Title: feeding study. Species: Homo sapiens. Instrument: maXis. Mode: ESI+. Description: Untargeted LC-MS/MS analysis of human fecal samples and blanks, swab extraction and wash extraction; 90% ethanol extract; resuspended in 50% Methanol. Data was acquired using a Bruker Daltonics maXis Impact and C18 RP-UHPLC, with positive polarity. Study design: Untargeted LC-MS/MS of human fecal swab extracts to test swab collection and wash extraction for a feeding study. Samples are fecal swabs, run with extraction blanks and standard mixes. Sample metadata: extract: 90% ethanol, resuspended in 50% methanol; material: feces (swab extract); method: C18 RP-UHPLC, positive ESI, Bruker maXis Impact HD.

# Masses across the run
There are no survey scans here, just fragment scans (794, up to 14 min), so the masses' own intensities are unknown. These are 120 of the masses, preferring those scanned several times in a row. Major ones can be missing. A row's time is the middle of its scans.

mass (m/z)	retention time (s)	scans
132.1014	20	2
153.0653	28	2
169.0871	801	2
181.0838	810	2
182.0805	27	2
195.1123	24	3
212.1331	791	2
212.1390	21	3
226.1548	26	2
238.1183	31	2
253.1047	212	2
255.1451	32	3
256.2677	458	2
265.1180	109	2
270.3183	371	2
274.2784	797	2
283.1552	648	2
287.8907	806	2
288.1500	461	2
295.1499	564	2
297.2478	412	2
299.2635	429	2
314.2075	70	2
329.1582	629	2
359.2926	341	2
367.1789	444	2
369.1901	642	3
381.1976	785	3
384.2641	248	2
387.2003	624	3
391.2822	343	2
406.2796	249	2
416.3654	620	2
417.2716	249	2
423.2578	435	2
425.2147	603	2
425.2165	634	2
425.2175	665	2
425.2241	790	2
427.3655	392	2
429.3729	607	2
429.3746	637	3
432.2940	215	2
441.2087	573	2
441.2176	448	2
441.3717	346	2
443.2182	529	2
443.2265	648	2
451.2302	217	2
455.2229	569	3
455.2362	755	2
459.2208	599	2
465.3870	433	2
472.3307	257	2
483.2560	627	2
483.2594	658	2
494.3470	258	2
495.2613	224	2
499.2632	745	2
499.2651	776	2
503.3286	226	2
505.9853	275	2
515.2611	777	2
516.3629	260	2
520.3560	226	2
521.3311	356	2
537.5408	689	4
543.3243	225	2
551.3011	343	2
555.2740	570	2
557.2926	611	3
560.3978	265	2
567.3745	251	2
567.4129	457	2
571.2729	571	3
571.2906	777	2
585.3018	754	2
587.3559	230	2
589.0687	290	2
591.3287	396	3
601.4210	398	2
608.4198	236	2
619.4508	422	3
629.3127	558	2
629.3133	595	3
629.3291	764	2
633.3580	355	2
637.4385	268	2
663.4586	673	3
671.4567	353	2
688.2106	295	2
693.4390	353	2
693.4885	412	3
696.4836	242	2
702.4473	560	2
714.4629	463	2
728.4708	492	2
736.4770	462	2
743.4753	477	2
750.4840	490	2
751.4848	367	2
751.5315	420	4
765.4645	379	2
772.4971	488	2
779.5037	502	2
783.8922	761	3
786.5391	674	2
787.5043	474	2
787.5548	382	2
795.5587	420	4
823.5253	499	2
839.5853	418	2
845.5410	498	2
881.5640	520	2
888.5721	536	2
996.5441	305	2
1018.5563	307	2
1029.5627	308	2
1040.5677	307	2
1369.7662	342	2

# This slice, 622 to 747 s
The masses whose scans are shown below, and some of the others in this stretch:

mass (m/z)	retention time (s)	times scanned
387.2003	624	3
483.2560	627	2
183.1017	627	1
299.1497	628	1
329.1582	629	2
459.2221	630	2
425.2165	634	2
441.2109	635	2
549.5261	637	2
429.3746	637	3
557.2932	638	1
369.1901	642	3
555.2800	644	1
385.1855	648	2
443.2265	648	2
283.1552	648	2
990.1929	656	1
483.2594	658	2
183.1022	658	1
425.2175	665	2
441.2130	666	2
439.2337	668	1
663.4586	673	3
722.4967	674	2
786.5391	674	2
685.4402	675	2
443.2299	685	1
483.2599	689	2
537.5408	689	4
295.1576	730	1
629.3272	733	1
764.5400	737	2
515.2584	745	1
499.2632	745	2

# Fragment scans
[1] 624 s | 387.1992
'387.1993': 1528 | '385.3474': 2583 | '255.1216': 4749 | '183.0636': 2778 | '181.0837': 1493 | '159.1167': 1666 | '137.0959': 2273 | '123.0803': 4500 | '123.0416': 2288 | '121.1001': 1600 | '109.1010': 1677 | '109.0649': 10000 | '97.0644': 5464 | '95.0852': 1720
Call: Ranked ion formulas (unconfirmed): C19H31O8+ 0.26. Small ions: 159.1167 C12H15+, 109.1010 C8H13+.

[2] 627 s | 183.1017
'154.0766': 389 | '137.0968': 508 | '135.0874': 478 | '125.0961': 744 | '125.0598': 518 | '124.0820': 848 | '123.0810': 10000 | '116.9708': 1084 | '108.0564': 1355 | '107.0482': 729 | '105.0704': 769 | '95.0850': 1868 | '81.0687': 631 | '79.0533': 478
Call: The ion is C10H15O3+. Estimated probability 0.99.
Assigned peaks:
  m/z 137.0968 C9H13O+ (CH2O2 lost)
  m/z 125.0961 C8H13O+ (C2H2O2 lost)
  m/z 125.0598 C7H9O2+ (C3H6O lost)
  m/z 107.0482 C7H7O+ (C3H8O2 lost)
  m/z 105.0704 C8H9+ (C2H6O3 lost)
  m/z 95.0850 C7H11+ (C3H4O3 lost)
  m/z 81.0687 C6H9+ (C4H6O3 lost)
  m/z 79.0533 C6H7+ (C4H8O3 lost)

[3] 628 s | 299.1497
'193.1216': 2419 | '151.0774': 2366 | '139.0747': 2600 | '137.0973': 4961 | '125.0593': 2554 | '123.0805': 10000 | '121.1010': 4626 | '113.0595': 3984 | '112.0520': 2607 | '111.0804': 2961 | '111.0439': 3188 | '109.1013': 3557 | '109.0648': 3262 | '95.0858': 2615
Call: Ion formula probably C15H23O6+. Estimated probability 0.75.
Assigned peaks:
  m/z 193.1216 C12H17O2+ (C3H6O4 lost)
  m/z 139.0747 C8H11O2+ (C7H12O4 lost)
  m/z 125.0593 C7H9O2+ (C8H14O4 lost)
  m/z 121.1010 C9H13+ (C6H10O6 lost)
  m/z 113.0595 C6H9O2+ (C9H14O4 lost)
  m/z 111.0804 C7H11O+ (C8H12O5 lost)
  m/z 111.0439 C6H7O2+ (C9H16O4 lost)
  m/z 109.1013 C8H13+ (C7H10O6 lost)
  m/z 109.0648 C7H9O+ (C8H14O5 lost)
  m/z 95.0858 C7H11+

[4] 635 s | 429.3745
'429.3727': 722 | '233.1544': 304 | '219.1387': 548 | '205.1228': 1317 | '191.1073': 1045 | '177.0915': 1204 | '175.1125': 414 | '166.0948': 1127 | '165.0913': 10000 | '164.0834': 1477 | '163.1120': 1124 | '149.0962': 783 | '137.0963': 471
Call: C29H49O2+; most likely C29H48O2 as [M+H]+. No structure assigned. Estimated probability 0.74. Likely class: Prenol lipids.
Assigned peaks:
  m/z 429.3727 precursor
  m/z 219.1387 C14H19O2+
  m/z 205.1228 C13H17O2+
  m/z 191.1073 C12H15O2+
  m/z 177.0915 C11H13O2+
  m/z 175.1125 C12H15O+
  m/z 165.0913 C10H13O2+
  m/z 163.1120 C11H15O+
  m/z 149.0962 C10H13O+
  m/z 137.0963 C9H13O+

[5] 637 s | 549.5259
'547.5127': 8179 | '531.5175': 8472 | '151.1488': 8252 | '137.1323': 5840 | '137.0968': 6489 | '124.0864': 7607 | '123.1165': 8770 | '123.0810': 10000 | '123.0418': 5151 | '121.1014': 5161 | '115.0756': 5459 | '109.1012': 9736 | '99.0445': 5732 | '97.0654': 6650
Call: The ion is best explained as C36H69O3+.
Assigned peaks:
  m/z 151.1488 C11H19+
  m/z 137.1323 C10H17+
  m/z 137.0968 C9H13O+
  m/z 123.1165 C9H15+
  m/z 123.0418 C7H7O2+
  m/z 121.1014 C9H13+
  m/z 115.0756 C6H11O2+
  m/z 109.1012 C8H13+
  m/z 99.0445 C5H7O2+
  m/z 97.0654 C6H9O+

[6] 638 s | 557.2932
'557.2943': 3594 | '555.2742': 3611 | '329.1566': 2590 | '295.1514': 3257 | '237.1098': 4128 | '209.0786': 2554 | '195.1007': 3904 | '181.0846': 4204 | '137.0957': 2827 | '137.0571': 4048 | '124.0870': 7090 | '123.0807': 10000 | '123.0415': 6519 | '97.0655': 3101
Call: No confident match or formula.

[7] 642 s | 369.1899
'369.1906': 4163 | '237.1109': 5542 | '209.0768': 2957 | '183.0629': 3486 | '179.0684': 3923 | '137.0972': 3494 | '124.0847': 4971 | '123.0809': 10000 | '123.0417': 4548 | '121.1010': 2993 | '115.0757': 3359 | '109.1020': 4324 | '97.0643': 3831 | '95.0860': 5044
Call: C17H30NaO7+; most likely C17H30O7 as [M+Na]+. No structure assigned. A better scan would help confirm this. Estimated probability 0.70.
Assigned peaks:
  m/z 369.1906 precursor
  m/z 237.1109 C11H18NaO4+ (C6H12O3 lost)
  m/z 209.0768 C9H14NaO4+ (C8H16O3 lost)
  m/z 123.0417 C5H8NaO2+
  m/z 121.1010 C9H13+
  m/z 115.0757 C6H11O2+
  m/z 109.1020 C8H13+
  m/z 97.0643 C6H9O+
  m/z 95.0860 C7H11+

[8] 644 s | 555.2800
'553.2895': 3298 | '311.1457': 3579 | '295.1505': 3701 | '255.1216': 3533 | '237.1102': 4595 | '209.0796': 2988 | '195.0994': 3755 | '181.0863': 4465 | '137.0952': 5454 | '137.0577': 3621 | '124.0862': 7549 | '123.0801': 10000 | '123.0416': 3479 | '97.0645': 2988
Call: Not annotated.

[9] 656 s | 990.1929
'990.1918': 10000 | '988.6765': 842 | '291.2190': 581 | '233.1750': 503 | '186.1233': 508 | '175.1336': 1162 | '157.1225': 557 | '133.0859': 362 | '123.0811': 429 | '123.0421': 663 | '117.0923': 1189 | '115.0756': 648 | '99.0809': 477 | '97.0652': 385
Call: No confident match or formula.

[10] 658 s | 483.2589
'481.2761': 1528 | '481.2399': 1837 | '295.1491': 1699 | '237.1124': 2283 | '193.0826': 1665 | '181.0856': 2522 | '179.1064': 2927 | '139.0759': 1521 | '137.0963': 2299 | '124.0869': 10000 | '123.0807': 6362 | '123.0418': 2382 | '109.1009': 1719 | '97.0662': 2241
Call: Small ions: 109.1009 C8H13+.

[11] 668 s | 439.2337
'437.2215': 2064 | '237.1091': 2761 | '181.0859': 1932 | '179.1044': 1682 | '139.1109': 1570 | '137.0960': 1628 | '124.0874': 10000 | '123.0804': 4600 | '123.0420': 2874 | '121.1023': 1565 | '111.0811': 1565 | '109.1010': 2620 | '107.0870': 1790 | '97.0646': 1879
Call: Small ions: 109.1010 C8H13+.

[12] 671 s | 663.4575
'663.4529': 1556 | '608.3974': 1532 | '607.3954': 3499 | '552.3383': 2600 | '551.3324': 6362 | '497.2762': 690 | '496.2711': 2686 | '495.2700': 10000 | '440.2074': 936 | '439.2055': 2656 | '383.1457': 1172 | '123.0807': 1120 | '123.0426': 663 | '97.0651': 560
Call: Ion formula probably C42H64O4P+. A better scan would help confirm this.

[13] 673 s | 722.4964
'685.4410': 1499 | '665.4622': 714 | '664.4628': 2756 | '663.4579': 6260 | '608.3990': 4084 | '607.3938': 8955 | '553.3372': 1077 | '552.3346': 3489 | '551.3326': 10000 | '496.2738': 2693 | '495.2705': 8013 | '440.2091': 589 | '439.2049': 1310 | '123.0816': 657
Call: Ranked ion formulas (unconfirmed): C37H73NO10P+ 0.32.

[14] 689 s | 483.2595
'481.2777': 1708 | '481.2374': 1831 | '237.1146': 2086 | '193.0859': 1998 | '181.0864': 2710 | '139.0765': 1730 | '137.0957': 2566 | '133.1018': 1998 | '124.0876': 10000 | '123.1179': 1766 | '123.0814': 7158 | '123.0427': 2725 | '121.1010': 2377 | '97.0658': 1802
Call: Small ions: 123.1179 C9H15+, 121.1010 C9H13+, 97.0658 C6H9O+.

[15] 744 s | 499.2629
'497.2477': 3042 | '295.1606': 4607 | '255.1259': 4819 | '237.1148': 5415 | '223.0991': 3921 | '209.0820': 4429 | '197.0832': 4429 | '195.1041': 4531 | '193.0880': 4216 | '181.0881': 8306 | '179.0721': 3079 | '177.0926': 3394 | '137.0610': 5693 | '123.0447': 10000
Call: No confident match or formula.

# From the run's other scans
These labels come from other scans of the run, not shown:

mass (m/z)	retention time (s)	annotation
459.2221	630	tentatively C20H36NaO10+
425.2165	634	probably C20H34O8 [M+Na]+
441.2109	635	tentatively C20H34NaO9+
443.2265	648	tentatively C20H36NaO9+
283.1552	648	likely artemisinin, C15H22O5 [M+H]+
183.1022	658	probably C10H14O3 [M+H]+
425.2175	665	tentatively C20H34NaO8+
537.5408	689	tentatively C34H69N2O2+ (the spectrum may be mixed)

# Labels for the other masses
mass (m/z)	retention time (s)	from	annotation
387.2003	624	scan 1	unlabelled
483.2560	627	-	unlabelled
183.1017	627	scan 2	C10H15O3+
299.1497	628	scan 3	tentatively C15H23O6+
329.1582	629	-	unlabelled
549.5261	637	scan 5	C36H69O3+
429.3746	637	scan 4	probably C29H48O2 [M+H]+
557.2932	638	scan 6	unlabelled
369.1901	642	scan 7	probably C17H30O7 [M+Na]+
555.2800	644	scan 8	unlabelled
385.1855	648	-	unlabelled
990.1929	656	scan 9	unlabelled
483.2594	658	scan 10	unlabelled
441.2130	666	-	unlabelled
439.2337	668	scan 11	unlabelled
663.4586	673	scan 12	tentatively C42H64O4P+
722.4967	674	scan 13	unlabelled
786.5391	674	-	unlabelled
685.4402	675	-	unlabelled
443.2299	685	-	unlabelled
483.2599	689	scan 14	unlabelled
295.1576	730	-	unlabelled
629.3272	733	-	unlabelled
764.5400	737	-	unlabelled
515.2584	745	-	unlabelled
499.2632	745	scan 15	unlabelled